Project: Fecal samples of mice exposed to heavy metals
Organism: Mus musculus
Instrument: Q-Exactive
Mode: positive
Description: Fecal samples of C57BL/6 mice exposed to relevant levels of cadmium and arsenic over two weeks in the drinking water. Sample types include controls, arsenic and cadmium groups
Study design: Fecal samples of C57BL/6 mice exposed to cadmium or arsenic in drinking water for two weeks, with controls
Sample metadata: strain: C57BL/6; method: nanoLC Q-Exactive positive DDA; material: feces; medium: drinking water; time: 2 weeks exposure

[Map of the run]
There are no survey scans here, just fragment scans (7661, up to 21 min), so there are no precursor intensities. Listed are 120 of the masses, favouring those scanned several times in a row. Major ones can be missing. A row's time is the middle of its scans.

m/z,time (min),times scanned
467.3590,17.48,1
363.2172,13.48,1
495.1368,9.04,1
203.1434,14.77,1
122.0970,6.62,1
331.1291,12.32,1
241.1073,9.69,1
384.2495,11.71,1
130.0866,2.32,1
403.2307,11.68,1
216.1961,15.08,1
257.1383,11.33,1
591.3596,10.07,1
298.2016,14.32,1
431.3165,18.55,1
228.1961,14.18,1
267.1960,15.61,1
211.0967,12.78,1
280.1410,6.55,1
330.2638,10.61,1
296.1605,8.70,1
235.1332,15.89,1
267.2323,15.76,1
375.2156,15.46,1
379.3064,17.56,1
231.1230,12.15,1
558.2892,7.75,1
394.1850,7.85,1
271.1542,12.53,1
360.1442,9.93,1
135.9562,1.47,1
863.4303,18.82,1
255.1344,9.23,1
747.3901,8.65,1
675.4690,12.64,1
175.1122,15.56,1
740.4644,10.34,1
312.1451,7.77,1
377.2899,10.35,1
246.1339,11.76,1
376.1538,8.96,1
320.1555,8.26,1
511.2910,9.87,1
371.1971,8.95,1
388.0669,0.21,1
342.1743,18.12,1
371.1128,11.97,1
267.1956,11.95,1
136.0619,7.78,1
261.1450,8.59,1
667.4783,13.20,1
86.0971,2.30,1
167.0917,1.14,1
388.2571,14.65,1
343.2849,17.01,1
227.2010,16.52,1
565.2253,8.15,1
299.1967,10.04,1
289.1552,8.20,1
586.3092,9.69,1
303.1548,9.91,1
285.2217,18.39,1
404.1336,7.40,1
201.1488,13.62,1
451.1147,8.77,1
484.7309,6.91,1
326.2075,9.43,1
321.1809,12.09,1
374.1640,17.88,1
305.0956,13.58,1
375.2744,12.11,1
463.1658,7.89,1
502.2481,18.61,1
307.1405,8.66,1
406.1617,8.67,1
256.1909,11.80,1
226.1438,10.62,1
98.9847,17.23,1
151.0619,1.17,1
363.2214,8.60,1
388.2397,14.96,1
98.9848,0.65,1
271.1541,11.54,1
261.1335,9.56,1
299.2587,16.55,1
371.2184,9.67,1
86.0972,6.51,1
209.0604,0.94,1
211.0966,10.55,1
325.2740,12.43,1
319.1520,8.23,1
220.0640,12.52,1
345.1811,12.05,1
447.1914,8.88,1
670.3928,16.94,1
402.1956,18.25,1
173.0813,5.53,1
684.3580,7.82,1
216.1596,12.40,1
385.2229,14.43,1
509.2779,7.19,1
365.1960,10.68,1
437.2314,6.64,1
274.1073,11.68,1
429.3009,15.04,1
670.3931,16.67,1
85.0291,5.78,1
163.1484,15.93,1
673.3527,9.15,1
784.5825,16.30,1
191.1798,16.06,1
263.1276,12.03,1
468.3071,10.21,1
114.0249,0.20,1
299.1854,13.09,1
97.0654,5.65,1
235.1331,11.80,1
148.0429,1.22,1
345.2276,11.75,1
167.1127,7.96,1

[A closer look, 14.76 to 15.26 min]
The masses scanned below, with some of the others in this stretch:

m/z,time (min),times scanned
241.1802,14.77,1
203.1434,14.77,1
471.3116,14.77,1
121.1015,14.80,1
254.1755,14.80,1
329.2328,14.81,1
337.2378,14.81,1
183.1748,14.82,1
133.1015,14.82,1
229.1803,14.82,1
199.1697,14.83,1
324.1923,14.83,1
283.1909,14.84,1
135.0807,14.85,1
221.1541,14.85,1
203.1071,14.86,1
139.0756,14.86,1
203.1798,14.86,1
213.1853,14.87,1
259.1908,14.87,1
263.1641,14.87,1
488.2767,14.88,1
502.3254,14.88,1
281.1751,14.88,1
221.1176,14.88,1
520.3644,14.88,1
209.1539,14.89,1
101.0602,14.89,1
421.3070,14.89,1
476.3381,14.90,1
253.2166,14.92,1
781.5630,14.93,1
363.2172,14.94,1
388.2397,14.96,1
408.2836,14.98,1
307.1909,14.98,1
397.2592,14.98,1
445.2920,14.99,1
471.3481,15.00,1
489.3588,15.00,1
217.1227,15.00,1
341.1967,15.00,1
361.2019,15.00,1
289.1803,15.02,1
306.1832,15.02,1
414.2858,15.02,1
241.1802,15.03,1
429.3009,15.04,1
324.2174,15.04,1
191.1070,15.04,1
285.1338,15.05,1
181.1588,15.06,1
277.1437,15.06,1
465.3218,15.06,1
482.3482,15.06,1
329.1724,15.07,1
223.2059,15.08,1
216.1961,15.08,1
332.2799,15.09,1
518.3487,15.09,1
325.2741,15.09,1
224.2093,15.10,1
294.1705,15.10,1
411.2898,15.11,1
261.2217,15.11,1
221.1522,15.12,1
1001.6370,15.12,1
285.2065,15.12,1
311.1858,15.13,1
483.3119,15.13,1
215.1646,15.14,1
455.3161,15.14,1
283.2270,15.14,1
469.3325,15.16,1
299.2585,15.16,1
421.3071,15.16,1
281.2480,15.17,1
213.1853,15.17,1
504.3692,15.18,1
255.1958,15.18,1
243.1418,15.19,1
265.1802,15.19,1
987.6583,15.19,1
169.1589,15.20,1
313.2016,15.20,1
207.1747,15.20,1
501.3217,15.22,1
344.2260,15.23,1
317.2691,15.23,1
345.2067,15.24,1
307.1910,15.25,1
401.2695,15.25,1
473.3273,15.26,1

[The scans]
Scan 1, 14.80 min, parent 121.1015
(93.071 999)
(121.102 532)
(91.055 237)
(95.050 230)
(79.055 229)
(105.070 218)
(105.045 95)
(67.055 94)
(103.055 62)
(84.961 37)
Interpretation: The ion is C9H13+.
Possible structures for C9H14O [M+H-H2O]+ (probability): 2-methylocta-3,5,7-trien-2-ol, C=CC=CC=CC(C)(C)O: 13% | nona-3,5,7-trien-2-ol, CC=CC=CC=CC(C)O: 9% | 2,6-dimethylhept-5-en-3-yn-2-ol, CC(C)=CC#CC(C)(C)O: 4% | other: 74%
Peak formulas, by exact mass: 67.055 = C5H7+ (loss of C4H6) | 79.055 = C6H7+ (loss of C3H6) | 91.055 = C7H7+ (loss of C2H6) | 93.071 = C7H9+ (loss of C2H4) | 105.070 = C8H9+ (loss of CH4) | 121.102 = precursor

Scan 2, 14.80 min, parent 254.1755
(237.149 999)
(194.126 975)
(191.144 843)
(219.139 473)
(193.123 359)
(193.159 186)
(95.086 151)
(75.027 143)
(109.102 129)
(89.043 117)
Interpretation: Likely formula C14H20O3 ([M+NH4]+, ion C14H24NO3+).
Peak formulas, by exact mass: 95.086 = C7H11+ (loss of C7H13NO3) | 109.102 = C8H13+ (loss of C6H11NO3) | 191.144 = C13H19O+ (loss of CH5NO2) | 193.123 = C12H17O2+ (loss of C2H7NO) | 193.159 = C13H21O+ (loss of CH3NO2) | 219.139 = C14H19O2+ (loss of H2O + NH3) | 237.149 = C14H21O3+ (loss of NH3)

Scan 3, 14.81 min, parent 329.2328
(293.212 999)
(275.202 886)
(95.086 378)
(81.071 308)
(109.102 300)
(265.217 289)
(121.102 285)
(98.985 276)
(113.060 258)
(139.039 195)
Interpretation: The ion is C18H33O5+. Likely class: Fatty Acyls.
Peak formulas, by exact mass: 81.071 = C6H9+ | 95.086 = C7H11+ | 109.102 = C8H13+ | 113.060 = C6H9O2+ | 121.102 = C9H13+ | 139.039 = C7H7O3+ | 265.217 = C17H29O2+ (loss of CH2O2 + H2O) | 275.202 = C18H27O2+ (loss of 3 H2O) | 293.212 = C18H29O3+ (loss of 2 H2O)

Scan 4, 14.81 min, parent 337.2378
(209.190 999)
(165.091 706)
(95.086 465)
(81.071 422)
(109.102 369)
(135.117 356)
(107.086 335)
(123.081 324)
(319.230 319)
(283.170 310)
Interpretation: Likely formula C20H32O4 ([M+H]+, ion C20H33O4+).
Peak formulas, by exact mass: 81.071 = C6H9+ | 95.086 = C7H11+ | 107.086 = C8H11+ | 109.102 = C8H13+ | 123.081 = C8H11O+ | 135.117 = C10H15+ | 165.091 = C10H13O2+ (loss of C10H20O2) | 209.190 = C14H25O+ (loss of C6H8O3) | 319.230 = C20H31O3+ (loss of H2O)

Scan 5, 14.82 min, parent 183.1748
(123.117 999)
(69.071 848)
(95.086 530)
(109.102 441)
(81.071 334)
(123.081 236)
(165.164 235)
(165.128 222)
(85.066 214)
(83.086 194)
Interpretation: Likely formula C12H22O ([M+H]+, ion C12H23O+).
Peak formulas, by exact mass: 69.071 = C5H9+ (loss of C7H14O) | 81.071 = C6H9+ (loss of C6H14O) | 83.086 = C6H11+ (loss of C6H12O) | 85.066 = C5H9O+ (loss of C7H14) | 95.086 = C7H11+ (loss of C5H12O) | 109.102 = C8H13+ (loss of C4H10O) | 123.117 = C9H15+ (loss of C3H8O) | 165.164 = C12H21+ (loss of H2O)

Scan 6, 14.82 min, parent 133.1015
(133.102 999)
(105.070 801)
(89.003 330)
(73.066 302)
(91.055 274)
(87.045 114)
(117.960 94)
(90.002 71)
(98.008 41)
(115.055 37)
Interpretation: The ion is C10H13+.
Peak formulas, by exact mass: 91.055 = C7H7+ (loss of C3H6) | 105.070 = C8H9+ (loss of C2H4) | 133.102 = precursor

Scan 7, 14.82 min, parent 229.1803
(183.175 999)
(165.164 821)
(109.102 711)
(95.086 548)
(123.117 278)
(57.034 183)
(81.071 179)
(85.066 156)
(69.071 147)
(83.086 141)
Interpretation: Likely formula C13H24O3 ([M+H]+, ion C13H25O3+).
Possible structures for C13H24O3 [M+H]+ (probability): 12-keto tridecanoic acid, CC(=O)CCCCCCCCCCC(=O)O: 15% | other: 85%
Peak formulas, by exact mass: 57.034 = C3H5O+ (loss of C10H20O2) | 69.071 = C5H9+ (loss of C8H16O3) | 81.071 = C6H9+ (loss of C7H16O3) | 83.086 = C6H11+ (loss of C7H14O3) | 85.066 = C5H9O+ (loss of C8H16O2) | 95.086 = C7H11+ (loss of C6H14O3) | 109.102 = C8H13+ (loss of C5H12O3) | 123.117 = C9H15+ (loss of C4H10O3) | 165.164 = C12H21+ (loss of CH2O2 + H2O) | 183.175 = C12H23O+ (loss of CH2O2)

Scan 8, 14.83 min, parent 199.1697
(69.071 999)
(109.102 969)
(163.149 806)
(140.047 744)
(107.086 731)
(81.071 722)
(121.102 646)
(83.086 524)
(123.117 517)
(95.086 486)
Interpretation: The ion is C12H23O2+.
Peak formulas, by exact mass: 69.071 = C5H9+ (loss of C7H14O2) | 81.071 = C6H9+ (loss of C6H14O2) | 83.086 = C6H11+ (loss of C6H12O2) | 95.086 = C7H11+ (loss of C5H12O2) | 107.086 = C8H11+ | 109.102 = C8H13+ (loss of C4H10O2) | 121.102 = C9H13+ | 123.117 = C9H15+ (loss of C3H8O2) | 163.149 = C12H19+ (loss of 2 H2O)

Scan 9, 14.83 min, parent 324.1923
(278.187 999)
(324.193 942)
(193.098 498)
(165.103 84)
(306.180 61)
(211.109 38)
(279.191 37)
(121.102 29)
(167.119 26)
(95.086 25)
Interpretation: Likely formula C16H25N3O4 ([M+H]+, ion C16H26N3O4+). Likely class: Carboxylic acids and derivatives.
Peak formulas, by exact mass: 165.103 = C9H13N2O+ (loss of C7H13NO3) | 193.098 = C10H13N2O2+ (loss of C6H13NO2) | 278.187 = C15H24N3O2+ (loss of CH2O2) | 324.193 = precursor

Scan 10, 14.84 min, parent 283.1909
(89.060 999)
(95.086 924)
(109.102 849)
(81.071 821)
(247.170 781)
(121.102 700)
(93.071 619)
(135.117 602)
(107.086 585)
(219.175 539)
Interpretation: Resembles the [M+H]+ spectrum of Acaranoic acid (CCCCCCCCCCC1CC(C(=O)O)C(C)C(=O)O1, m/z 299.2217); the precursor differs by -CH4. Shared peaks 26, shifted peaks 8. Formula C16H26O4, [M+H]+. The link is tentative.
Peak formulas, by exact mass: 81.071 = C6H9+ | 93.071 = C7H9+ (loss of C9H18O4) | 95.086 = C7H11+ (loss of C9H16O4) | 107.086 = C8H11+ (loss of C8H16O4) | 109.102 = C8H13+ (loss of C8H14O4) | 121.102 = C9H13+ (loss of C7H14O4) | 135.117 = C10H15+ (loss of C6H12O4) | 219.175 = C15H23O+ (loss of CH2O2 + H2O) | 247.170 = C16H23O2+ (loss of 2 H2O)

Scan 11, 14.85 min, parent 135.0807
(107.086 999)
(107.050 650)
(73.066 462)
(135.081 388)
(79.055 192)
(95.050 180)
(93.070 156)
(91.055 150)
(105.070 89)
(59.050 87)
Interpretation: The ion is C9H11O+.
Peak formulas, by exact mass: 59.050 = C3H7O+ (loss of C6H4) | 79.055 = C6H7+ (loss of C3H4O) | 91.055 = C7H7+ (loss of C2H4O) | 93.070 = C7H9+ (loss of C2H2O) | 95.050 = C6H7O+ (loss of C3H4) | 105.070 = C8H9+ (loss of CH2O) | 107.050 = C7H7O+ (loss of C2H4) | 107.086 = C8H11+ (loss of CO) | 135.081 = precursor

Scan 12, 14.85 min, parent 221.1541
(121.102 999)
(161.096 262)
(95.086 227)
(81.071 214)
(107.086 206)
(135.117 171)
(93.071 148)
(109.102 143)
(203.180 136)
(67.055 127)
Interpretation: The ion is C14H21O2+.
Peak formulas, by exact mass: 67.055 = C5H7+ (loss of C9H14O2) | 81.071 = C6H9+ (loss of C8H12O2) | 93.071 = C7H9+ (loss of C7H12O2) | 95.086 = C7H11+ (loss of C7H10O2) | 107.086 = C8H11+ (loss of C6H10O2) | 109.102 = C8H13+ (loss of C6H8O2) | 121.102 = C9H13+ (loss of C5H8O2) | 135.117 = C10H15+ (loss of C4H6O2) | 161.096 = C11H13O+ (loss of C3H8O)

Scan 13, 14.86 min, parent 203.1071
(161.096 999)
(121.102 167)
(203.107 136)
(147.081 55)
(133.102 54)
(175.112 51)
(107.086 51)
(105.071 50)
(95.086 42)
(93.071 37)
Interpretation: The ion is C13H15O2+.
Peak formulas, by exact mass: 95.086 = C7H11+ (loss of C6H4O2) | 105.071 = C8H9+ (loss of C5H6O2) | 107.086 = C8H11+ (loss of C5H4O2) | 121.102 = C9H13+ (loss of C4H2O2) | 133.102 = C10H13+ (loss of C3H2O2) | 147.081 = C10H11O+ (loss of C3H4O) | 161.096 = C11H13O+ (loss of C2H2O) | 175.112 = C12H15O+ (loss of CO) | 203.107 = precursor

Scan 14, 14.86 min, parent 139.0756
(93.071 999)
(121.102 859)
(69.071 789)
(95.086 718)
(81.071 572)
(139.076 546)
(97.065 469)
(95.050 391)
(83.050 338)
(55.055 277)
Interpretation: Likely formula C8H10O2 ([M+H]+, ion C8H11O2+).
Peak formulas, by exact mass: 55.055 = C4H7+ (loss of C4H4O2) | 69.071 = C5H9+ (loss of C3H2O2) | 81.071 = C6H9+ (loss of C2H2O2) | 83.050 = C5H7O+ (loss of C3H4O) | 93.071 = C7H9+ (loss of CH2O2) | 95.050 = C6H7O+ (loss of C2H4O) | 95.086 = C7H11+ (loss of CO2) | 97.065 = C6H9O+ (loss of C2H2O) | 139.076 = precursor

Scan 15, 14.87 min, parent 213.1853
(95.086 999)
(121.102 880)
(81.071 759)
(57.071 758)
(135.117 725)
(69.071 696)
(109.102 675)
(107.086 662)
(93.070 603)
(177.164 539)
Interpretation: Likely formula C13H24O2 ([M+H]+, ion C13H25O2+).
Peak formulas, by exact mass: 57.071 = C4H9+ (loss of C9H16O2) | 69.071 = C5H9+ (loss of C8H16O2) | 81.071 = C6H9+ (loss of C7H16O2) | 93.070 = C7H9+ | 95.086 = C7H11+ (loss of C6H14O2) | 107.086 = C8H11+ | 109.102 = C8H13+ (loss of C5H12O2) | 135.117 = C10H15+ | 177.164 = C13H21+ (loss of 2 H2O)

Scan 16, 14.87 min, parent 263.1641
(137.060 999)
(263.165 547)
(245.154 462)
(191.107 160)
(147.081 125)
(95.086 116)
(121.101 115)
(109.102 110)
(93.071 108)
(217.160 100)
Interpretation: Ion formula probably C16H23O3+.
Peak formulas, by exact mass: 93.071 = C7H9+ (loss of C9H14O3) | 95.086 = C7H11+ (loss of C9H12O3) | 109.102 = C8H13+ (loss of C8H10O3) | 121.101 = C9H13+ (loss of C7H10O3) | 137.060 = C8H9O2+ (loss of C8H14O) | 147.081 = C10H11O+ (loss of C6H12O2) | 191.107 = C12H15O2+ (loss of C4H8O) | 217.160 = C15H21O+ (loss of CH2O2) | 245.154 = C16H21O2+ (loss of H2O) | 263.165 = precursor

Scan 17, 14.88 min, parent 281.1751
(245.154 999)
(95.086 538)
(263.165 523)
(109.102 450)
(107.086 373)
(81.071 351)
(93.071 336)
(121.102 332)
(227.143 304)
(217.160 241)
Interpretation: The ion is C16H25O4+.
Possible structures for C16H24O4 [M+H]+ (probability): CC1CCCC=CC2CC(O)CC2C(O)C=CC(=O)O1: 41% | other: 59%
Peak formulas, by exact mass: 81.071 = C6H9+ | 93.071 = C7H9+ (loss of C9H16O4) | 95.086 = C7H11+ (loss of C9H14O4) | 107.086 = C8H11+ (loss of C8H14O4) | 109.102 = C8H13+ (loss of C8H12O4) | 121.102 = C9H13+ (loss of C7H12O4) | 217.160 = C15H21O+ (loss of CH2O2 + H2O) | 227.143 = C16H19O+ (loss of 3 H2O) | 245.154 = C16H21O2+ (loss of 2 H2O) | 263.165 = C16H23O3+ (loss of H2O)

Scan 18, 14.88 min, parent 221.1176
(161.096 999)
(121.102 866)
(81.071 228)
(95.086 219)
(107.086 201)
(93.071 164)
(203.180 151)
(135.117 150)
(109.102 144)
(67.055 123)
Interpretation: The ion is C13H17O3+.
Peak formulas, by exact mass: 67.055 = C5H7+ (loss of C8H10O3) | 81.071 = C6H9+ (loss of C7H8O3) | 93.071 = C7H9+ (loss of C6H8O3) | 95.086 = C7H11+ (loss of C6H6O3) | 107.086 = C8H11+ (loss of C5H6O3) | 109.102 = C8H13+ (loss of C5H4O3) | 121.102 = C9H13+ (loss of C4H4O3) | 135.117 = C10H15+ (loss of C3H2O3) | 161.096 = C11H13O+ (loss of C2H4O2)

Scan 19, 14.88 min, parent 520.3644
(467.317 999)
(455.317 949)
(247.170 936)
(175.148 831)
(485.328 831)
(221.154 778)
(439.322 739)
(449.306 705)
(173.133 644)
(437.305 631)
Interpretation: The ion is C30H50NO6+.
Peak formulas, by exact mass: 173.133 = C13H17+ | 175.148 = C13H19+ | 221.154 = C14H21O2+ | 247.170 = C16H23O2+ | 437.305 = C29H41O3+ | 439.322 = C29H43O3+ | 449.306 = C30H41O3+ | 455.317 = C29H43O4+ | 467.317 = C30H43O4+ (loss of 2 H2O + NH3) | 485.328 = C30H45O5+ (loss of H2O + NH3)

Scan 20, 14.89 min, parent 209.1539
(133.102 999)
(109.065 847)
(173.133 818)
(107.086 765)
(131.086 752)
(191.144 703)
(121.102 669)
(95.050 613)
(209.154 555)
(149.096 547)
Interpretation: The ion is C13H21O2+.
Peak formulas, by exact mass: 95.050 = C6H7O+ (loss of C7H14O) | 107.086 = C8H11+ (loss of C5H10O2) | 109.065 = C7H9O+ (loss of C6H12O) | 121.102 = C9H13+ (loss of C4H8O2) | 131.086 = C10H11+ | 133.102 = C10H13+ (loss of C3H8O2) | 149.096 = C10H13O+ (loss of C3H8O) | 173.133 = C13H17+ (loss of 2 H2O) | 191.144 = C13H19O+ (loss of H2O) | 209.154 = precursor

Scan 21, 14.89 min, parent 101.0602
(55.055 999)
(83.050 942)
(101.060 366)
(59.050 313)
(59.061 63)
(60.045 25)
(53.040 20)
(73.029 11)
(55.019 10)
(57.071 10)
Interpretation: The ion is C5H9O2+. Likely class: Lactones.
Peak formulas, by exact mass: 55.055 = C4H7+ (loss of CH2O2) | 59.050 = C3H7O+ (loss of C2H2O) | 83.050 = C5H7O+ (loss of H2O) | 101.060 = precursor

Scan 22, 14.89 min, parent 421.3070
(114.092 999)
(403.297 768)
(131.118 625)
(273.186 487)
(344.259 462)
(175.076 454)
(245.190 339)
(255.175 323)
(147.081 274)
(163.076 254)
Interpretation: Ion formula probably C24H41N2O4+.
Peak formulas, by exact mass: 114.092 = C6H12NO+ | 131.118 = C6H15N2O+ | 147.081 = C10H11O+ | 163.076 = C10H11O2+ | 175.076 = C11H11O2+ | 245.190 = C17H25O+ (loss of C7H16N2O3) | 273.186 = C18H25O2+ (loss of C6H16N2O2) | 344.259 = C22H34NO2+ (loss of C2H7NO2) | 403.297 = C24H39N2O3+ (loss of H2O)

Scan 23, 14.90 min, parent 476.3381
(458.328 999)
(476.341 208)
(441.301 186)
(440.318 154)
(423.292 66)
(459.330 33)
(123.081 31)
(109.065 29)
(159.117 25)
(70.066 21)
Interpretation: The ion is C28H46NO5+.
Peak formulas, by exact mass: 423.292 = C28H39O3+ (loss of 2 H2O + NH3) | 440.318 = C28H42NO3+ (loss of 2 H2O) | 441.301 = C28H41O4+ (loss of H2O + NH3) | 458.328 = C28H44NO4+ (loss of H2O) | 476.341 = precursor

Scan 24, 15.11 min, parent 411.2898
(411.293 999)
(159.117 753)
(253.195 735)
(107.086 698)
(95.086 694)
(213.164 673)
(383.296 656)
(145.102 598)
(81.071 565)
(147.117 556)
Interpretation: The ion is C27H39O3+. May be an in-source fragment.
Peak formulas, by exact mass: 81.071 = C6H9+ | 95.086 = C7H11+ | 107.086 = C8H11+ | 145.102 = C11H13+ | 147.117 = C11H15+ | 159.117 = C12H15+ | 213.164 = C16H21+ (loss of C11H18O3) | 253.195 = C19H25+ (loss of C8H14O3) | 383.296 = C26H39O2+ (loss of CO) | 411.293 = precursor

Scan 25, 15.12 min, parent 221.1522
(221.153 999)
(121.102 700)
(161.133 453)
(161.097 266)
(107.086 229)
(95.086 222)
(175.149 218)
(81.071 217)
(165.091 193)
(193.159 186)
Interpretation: The ion is C12H22NaO2+.
Peak formulas, by exact mass: 81.071 = C6H9+ (loss of C6H13NaO2) | 95.086 = C7H11+ (loss of C5H11NaO2) | 107.086 = C8H11+ | 121.102 = C9H13+ | 161.133 = C12H17+ | 221.153 = precursor

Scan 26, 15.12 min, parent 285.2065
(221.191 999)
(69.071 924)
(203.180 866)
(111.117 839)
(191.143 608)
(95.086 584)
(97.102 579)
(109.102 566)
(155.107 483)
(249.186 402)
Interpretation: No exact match. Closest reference: Dodecanedioic acid, O=C(O)CCCCCCCCCCC(=O)O ([M+H]+ 231.1591), shifted by +54.0470 (+C4H6). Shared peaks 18, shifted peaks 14. That gives C16H28O4 ([M+H]+). The scaffold is a hypothesis.
Peak formulas, by exact mass: 69.071 = C5H9+ | 95.086 = C7H11+ (loss of C9H18O4) | 97.102 = C7H13+ (loss of C9H16O4) | 109.102 = C8H13+ (loss of C8H16O4) | 111.117 = C8H15+ (loss of C8H14O4) | 155.107 = C9H15O2+ (loss of C7H14O2) | 203.180 = C15H23+ | 221.191 = C15H25O+ (loss of CH2O2 + H2O) | 249.186 = C16H25O2+ (loss of 2 H2O)

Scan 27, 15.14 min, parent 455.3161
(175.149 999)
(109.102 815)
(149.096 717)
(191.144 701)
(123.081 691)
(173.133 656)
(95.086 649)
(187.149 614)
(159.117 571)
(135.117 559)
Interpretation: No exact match. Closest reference: Asiatic Acid, CC1CCC2(C(=O)O)CCC3(C)C(=CCC4C5(C)CC(O)C(O)C(C)(CO)C5CCC43C)C2C1C ([M+H-H2O]+ 471.3469), shifted by -16.0313 (-CH4). 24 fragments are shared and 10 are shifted. That gives C29H43O4+. The scaffold is a hypothesis.
Peak formulas, by exact mass: 95.086 = C7H11+ | 109.102 = C8H13+ | 135.117 = C10H15+ | 159.117 = C12H15+ | 173.133 = C13H17+ | 175.149 = C13H19+ | 187.149 = C14H19+ | 191.144 = C13H19O+

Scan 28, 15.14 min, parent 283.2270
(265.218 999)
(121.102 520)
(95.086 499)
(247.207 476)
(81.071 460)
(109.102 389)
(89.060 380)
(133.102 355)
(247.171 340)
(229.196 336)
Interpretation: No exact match. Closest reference: FA 18:2;O3 ([M+H-H2O]+ 311.2217), shifted by -27.9949 (-CO). (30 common, 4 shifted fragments) That gives C17H31O3+. Treat the relationship as a lead only.
Peak formulas, by exact mass: 81.071 = C6H9+ | 95.086 = C7H11+ (loss of C10H20O3) | 109.102 = C8H13+ (loss of C9H18O3) | 121.102 = C9H13+ (loss of C8H18O3) | 133.102 = C10H13+ | 229.196 = C17H25+ (loss of 3 H2O) | 247.207 = C17H27O+ (loss of 2 H2O) | 265.218 = C17H29O2+ (loss of H2O)

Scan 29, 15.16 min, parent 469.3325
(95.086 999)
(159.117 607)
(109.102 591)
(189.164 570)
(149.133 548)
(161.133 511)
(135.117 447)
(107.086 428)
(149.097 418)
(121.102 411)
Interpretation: The ion is C30H45O4+. Likely class: Prenol lipids.
Peak formulas, by exact mass: 95.086 = C7H11+ | 107.086 = C8H11+ | 109.102 = C8H13+ | 121.102 = C9H13+ | 135.117 = C10H15+ | 149.097 = C10H13O+ | 149.133 = C11H17+ | 159.117 = C12H15+ | 161.133 = C12H17+ | 189.164 = C14H21+

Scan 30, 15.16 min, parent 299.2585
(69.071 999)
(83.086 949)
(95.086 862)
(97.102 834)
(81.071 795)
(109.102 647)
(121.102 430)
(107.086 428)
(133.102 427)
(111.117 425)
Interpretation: The ion is C18H35O3+.
Peak formulas, by exact mass: 69.071 = C5H9+ | 81.071 = C6H9+ | 83.086 = C6H11+ | 95.086 = C7H11+ | 97.102 = C7H13+ | 107.086 = C8H11+ | 109.102 = C8H13+ (loss of C10H22O3) | 111.117 = C8H15+ (loss of C10H20O3) | 121.102 = C9H13+ | 133.102 = C10H13+

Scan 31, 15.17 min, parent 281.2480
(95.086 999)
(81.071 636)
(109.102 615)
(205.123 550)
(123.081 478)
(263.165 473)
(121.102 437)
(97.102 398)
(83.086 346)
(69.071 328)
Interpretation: The ion is C18H33O2+.
Peak formulas, by exact mass: 69.071 = C5H9+ | 81.071 = C6H9+ | 83.086 = C6H11+ (loss of C12H22O2) | 95.086 = C7H11+ (loss of C11H22O2) | 97.102 = C7H13+ (loss of C11H20O2) | 109.102 = C8H13+ (loss of C10H20O2) | 121.102 = C9H13+ (loss of C9H20O2) | 123.081 = C8H11O+ (loss of C10H22O)

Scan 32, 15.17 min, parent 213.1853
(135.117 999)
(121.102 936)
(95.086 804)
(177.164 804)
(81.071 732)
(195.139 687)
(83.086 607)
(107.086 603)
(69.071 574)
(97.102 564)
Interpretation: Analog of 5-Dodecanolide (CCCCCCCC1CCCC(=O)O1); mass difference +14.0157, +CH2. 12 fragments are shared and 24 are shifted. Formula C13H24O2, [M+H]+. Likely change: one more CH2 (methylated form or homolog). Treat the relationship as a lead only.
Peak formulas, by exact mass: 69.071 = C5H9+ (loss of C8H16O2) | 81.071 = C6H9+ (loss of C7H16O2) | 83.086 = C6H11+ (loss of C7H14O2) | 95.086 = C7H11+ (loss of C6H14O2) | 97.102 = C7H13+ (loss of C6H12O2) | 107.086 = C8H11+ | 135.117 = C10H15+ | 177.164 = C13H21+ (loss of 2 H2O)

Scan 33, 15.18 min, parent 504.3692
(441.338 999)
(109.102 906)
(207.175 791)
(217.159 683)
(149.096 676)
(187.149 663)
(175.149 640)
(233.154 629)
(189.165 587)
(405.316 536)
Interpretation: The ion is C30H50NO5+.
Peak formulas, by exact mass: 109.102 = C8H13+ | 149.096 = C10H13O+ | 175.149 = C13H19+ | 187.149 = C14H19+ | 189.165 = C14H21+ | 207.175 = C14H23O+ | 217.159 = C15H21O+ | 233.154 = C15H21O2+ | 405.316 = C29H41O+ | 441.338 = C29H45O3+ (loss of CH5NO2)

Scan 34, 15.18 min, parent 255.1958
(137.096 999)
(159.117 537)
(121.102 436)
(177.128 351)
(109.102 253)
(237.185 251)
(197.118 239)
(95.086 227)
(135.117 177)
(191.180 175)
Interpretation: The ion is C15H27O3+.
Peak formulas, by exact mass: 95.086 = C7H11+ (loss of C8H16O3) | 109.102 = C8H13+ (loss of C7H14O3) | 121.102 = C9H13+ (loss of C6H14O3) | 135.117 = C10H15+ (loss of C5H12O3) | 137.096 = C9H13O+ (loss of C6H14O2) | 159.117 = C12H15+ | 177.128 = C12H17O+ | 191.180 = C14H23+ (loss of CH2O2 + H2O) | 197.118 = C11H17O3+ (loss of C4H10) | 237.185 = C15H25O2+ (loss of H2O)

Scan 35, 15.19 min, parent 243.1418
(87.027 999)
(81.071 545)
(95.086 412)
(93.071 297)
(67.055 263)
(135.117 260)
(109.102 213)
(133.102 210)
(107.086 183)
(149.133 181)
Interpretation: Level 4: C13H23O2S+.
Peak formulas, by exact mass: 67.055 = C5H7+ (loss of C8H16O2S) | 81.071 = C6H9+ (loss of C7H14O2S) | 87.027 = C4H7S+ (loss of C9H16O2) | 93.071 = C7H9+ (loss of C6H14O2S) | 95.086 = C7H11+ (loss of C6H12O2S) | 107.086 = C8H11+ (loss of C5H12O2S) | 109.102 = C8H13+ (loss of C5H10O2S) | 133.102 = C10H13+ | 135.117 = C10H15+ (loss of C3H8O2S) | 149.133 = C11H17+ (loss of C2H6O2S)

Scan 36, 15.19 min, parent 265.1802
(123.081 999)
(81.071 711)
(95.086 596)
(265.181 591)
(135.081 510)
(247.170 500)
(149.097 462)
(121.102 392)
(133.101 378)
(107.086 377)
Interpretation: The ion is C16H25O3+.
Peak formulas, by exact mass: 81.071 = C6H9+ (loss of C10H16O3) | 95.086 = C7H11+ (loss of C9H14O3) | 107.086 = C8H11+ (loss of C8H14O3) | 121.102 = C9H13+ (loss of C7H12O3) | 123.081 = C8H11O+ (loss of C8H14O2) | 133.101 = C10H13+ (loss of C6H12O3) | 135.081 = C9H11O+ (loss of C7H14O2) | 149.097 = C10H13O+ (loss of C6H12O2) | 247.170 = C16H23O2+ (loss of H2O) | 265.181 = precursor

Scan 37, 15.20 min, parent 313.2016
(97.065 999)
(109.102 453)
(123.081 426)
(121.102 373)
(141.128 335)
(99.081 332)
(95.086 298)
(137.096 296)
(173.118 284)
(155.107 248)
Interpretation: The ion is C17H29O5+. Another ion of the same compound would help confirm this.
Peak formulas, by exact mass: 95.086 = C7H11+ | 97.065 = C6H9O+ | 99.081 = C6H11O+ | 109.102 = C8H13+ | 121.102 = C9H13+ (loss of C8H16O5) | 123.081 = C8H11O+ (loss of C9H18O4) | 137.096 = C9H13O+ (loss of C8H16O4) | 141.128 = C9H17O+ (loss of C8H12O4) | 155.107 = C9H15O2+ (loss of C8H14O3) | 173.118 = C9H17O3+ (loss of C8H12O2)

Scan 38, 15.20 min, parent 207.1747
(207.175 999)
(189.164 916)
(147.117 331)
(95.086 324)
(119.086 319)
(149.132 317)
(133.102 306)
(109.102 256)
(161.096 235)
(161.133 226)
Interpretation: The ion is C14H23O+.
Peak formulas, by exact mass: 95.086 = C7H11+ (loss of C7H12O) | 109.102 = C8H13+ (loss of C6H10O) | 119.086 = C9H11+ (loss of C5H12O) | 133.102 = C10H13+ (loss of C4H10O) | 147.117 = C11H15+ (loss of C3H8O) | 149.132 = C11H17+ (loss of C3H6O) | 161.133 = C12H17+ (loss of C2H6O) | 189.164 = C14H21+ (loss of H2O) | 207.175 = precursor

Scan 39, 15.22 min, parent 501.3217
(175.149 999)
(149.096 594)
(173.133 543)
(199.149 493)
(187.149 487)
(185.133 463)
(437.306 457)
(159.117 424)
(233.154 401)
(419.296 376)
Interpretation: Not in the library, but it fragments like ilexgeninA (CC1CCC2(C(=O)O)CCC3(C)C(=CCC4C5(C)CCC(O)C(C)(C(=O)O)C5CCC43C)C2C1(C)O) offset by -2.0157 = -H2. (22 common, 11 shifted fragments) Ion C30H45O6+, neutral C30H44O6. The formula is firmer than the structure.
Peak formulas, by exact mass: 159.117 = C12H15+ | 173.133 = C13H17+ | 175.149 = C13H19+ | 185.133 = C14H17+ | 187.149 = C14H19+ | 199.149 = C15H19+ | 419.296 = C29H39O2+ | 437.306 = C29H41O3+ (loss of CH2O2 + H2O)

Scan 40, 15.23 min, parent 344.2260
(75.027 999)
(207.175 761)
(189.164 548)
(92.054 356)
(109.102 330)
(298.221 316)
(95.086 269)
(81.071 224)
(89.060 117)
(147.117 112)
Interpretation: Likely formula C18H33NO3S ([M+H]+, ion C18H34NO3S+).
Peak formulas, by exact mass: 75.027 = C3H7S+ | 81.071 = C6H9+ | 92.054 = C3H10NS+ | 95.086 = C7H11+ | 109.102 = C8H13+ | 147.117 = C11H15+ | 189.164 = C14H21+ | 207.175 = C14H23O+ (loss of C4H11NO2S) | 298.221 = C17H32NOS+ (loss of CH2O2)

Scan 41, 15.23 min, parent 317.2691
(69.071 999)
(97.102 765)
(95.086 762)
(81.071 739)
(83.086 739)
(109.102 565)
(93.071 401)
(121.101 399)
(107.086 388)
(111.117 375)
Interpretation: Likely 9,10-Dihydroxystearic acid, CCCCCCCCC(O)C(O)CCCCCCCC(=O)O or a close isomer (C18H36O4, [M+H]+). Likely class: Fatty Acyls.
Peak formulas, by exact mass: 69.071 = C5H9+ | 81.071 = C6H9+ | 83.086 = C6H11+ | 93.071 = C7H9+ | 95.086 = C7H11+ | 97.102 = C7H13+ | 107.086 = C8H11+ | 109.102 = C8H13+ | 111.117 = C8H15+ | 121.101 = C9H13+

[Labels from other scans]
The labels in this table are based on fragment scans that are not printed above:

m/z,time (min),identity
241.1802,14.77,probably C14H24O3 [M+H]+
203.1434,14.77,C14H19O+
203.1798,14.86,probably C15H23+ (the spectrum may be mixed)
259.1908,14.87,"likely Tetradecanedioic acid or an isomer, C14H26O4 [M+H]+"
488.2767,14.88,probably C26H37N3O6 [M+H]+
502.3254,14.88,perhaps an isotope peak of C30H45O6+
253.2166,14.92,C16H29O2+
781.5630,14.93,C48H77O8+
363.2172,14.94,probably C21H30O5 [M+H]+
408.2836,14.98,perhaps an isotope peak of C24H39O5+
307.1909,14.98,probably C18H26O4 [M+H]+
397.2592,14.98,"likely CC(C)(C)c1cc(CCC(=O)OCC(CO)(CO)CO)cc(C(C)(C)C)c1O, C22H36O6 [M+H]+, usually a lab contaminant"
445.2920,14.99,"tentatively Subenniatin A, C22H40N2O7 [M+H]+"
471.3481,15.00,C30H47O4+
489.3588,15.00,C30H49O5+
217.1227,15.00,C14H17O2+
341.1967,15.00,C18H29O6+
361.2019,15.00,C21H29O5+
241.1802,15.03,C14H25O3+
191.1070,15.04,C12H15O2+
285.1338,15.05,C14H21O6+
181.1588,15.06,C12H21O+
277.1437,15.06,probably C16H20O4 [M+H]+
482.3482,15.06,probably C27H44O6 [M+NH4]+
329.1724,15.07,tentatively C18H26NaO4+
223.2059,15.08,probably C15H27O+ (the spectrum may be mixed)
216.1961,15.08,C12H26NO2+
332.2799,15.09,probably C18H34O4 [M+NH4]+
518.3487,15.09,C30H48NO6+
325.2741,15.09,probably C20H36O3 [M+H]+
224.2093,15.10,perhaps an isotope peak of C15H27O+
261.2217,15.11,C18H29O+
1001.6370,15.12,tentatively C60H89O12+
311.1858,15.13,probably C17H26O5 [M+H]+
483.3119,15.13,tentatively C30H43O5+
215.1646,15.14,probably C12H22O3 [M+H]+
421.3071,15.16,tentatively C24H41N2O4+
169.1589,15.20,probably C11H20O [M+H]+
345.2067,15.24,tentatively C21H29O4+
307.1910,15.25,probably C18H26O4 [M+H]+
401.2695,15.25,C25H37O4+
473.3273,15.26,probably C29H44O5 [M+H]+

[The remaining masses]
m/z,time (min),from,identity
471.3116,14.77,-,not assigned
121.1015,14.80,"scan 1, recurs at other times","C9H13+ (perhaps background, or a peak's tail)"
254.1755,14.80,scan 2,probably C14H20O3 [M+NH4]+
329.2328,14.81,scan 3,C18H33O5+
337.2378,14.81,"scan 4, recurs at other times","probably C20H32O4 [M+H]+ (perhaps background, or a peak's tail)"
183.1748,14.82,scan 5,probably C12H22O [M+H]+
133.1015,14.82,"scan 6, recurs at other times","C10H13+ (perhaps background, or a peak's tail)"
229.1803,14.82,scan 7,probably C13H24O3 [M+H]+
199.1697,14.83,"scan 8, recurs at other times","C12H23O2+ (perhaps background, or a peak's tail)"
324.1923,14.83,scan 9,probably C16H25N3O4 [M+H]+
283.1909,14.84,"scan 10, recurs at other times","probably C16H26O4 [M+H]+ (perhaps background, or a peak's tail)"
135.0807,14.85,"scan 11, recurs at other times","C9H11O+ (perhaps background, or a peak's tail)"
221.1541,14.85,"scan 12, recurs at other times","C14H21O2+ (perhaps background, or a peak's tail)"
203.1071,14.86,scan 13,C13H15O2+
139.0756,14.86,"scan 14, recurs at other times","probably C8H10O2 [M+H]+ (perhaps background, or a peak's tail)"
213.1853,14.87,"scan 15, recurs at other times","probably C13H24O2 [M+H]+ (perhaps background, or a peak's tail)"
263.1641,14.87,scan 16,tentatively C16H23O3+
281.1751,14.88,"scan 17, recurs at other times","C16H25O4+ (perhaps background, or a peak's tail)"
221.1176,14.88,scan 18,C13H17O3+
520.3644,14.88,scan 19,C30H50NO6+
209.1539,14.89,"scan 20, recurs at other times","C13H21O2+ (perhaps background, or a peak's tail)"
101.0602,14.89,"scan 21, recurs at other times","C5H9O2+ (perhaps background, or a peak's tail)"
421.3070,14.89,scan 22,tentatively C24H41N2O4+
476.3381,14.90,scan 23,C28H46NO5+
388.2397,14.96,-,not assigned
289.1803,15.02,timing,probably [M+H-H2O]+ of the molecule that gives 307.1909 (C18H26O4)
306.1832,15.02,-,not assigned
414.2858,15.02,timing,"probably [M+NH4]+ of the molecule that gives 397.2592 (C22H36O6), usually a lab contaminant"
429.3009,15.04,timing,probably [M+H-2H2O]+ of the molecule that gives 482.3482 (C27H44O6)
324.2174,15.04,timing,probably [M+NH4]+ of the molecule that gives 307.1909 (C18H26O4)
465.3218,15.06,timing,probably [M+H]+ of the molecule that gives 482.3482 (C27H44O6)
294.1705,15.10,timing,probably [M+NH4]+ of the molecule that gives 277.1437 (C16H20O4)
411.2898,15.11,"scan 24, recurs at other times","C27H39O3+ (perhaps background, or a peak's tail)"
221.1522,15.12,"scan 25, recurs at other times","C12H22NaO2+ (perhaps background, or a peak's tail)"
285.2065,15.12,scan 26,probably C16H28O4 [M+H]+
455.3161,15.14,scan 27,C29H43O4+
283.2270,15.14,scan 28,C17H31O3+
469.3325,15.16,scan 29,C30H45O4+
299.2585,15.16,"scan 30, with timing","probably [M+H-H2O]+ of the molecule that gives 317.2691 (likely 9,10-Dihydroxystearic acid or an isomer)"
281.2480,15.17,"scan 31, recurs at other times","C18H33O2+ (perhaps background, or a peak's tail)"
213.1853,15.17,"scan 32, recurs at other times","probably C13H24O2 [M+H]+ (perhaps background, or a peak's tail)"
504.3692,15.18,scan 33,C30H50NO5+
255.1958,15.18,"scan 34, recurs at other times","C15H27O3+ (perhaps background, or a peak's tail)"
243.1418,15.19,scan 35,C13H23O2S+
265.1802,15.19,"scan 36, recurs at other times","C16H25O3+ (perhaps background, or a peak's tail)"
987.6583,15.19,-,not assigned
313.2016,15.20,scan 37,probably C17H29O5+
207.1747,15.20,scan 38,C14H23O+
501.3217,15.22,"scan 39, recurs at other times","C30H45O6+ (perhaps background, or a peak's tail)"
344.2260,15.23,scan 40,probably C18H33NO3S [M+H]+
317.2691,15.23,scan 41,"likely 9,10-Dihydroxystearic acid or an isomer, C18H36O4 [M+H]+"

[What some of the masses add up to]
- At 14.98 min, 3 masses probably come from one molecule, C18H26O4: 307.1909 [M+H]+, 324.2174 [M+NH4]+ and 289.1803 [M+H-H2O]+.
- At 14.98 min, 2 masses probably come from one molecule, likely CC(C)(C)c1cc(CCC(=O)OCC(CO)(CO)CO)cc(C(C)(C)C)c1O (C22H36O6), usually a lab contaminant: 397.2592 [M+H]+ and 414.2858 [M+NH4]+.
- At 15.06 min, 2 masses probably come from one molecule, C16H20O4: 277.1437 [M+H]+ and 294.1705 [M+NH4]+.
- At 15.06 min, 3 masses probably come from one molecule, C27H44O6: 482.3482 [M+NH4]+, 465.3218 [M+H]+ and 429.3009 [M+H-2H2O]+.
- At 15.23 min, 2 masses probably come from one molecule, likely 9,10-Dihydroxystearic acid or an isomer (C18H36O4): 317.2691 [M+H]+ and 299.2585 [M+H-H2O]+.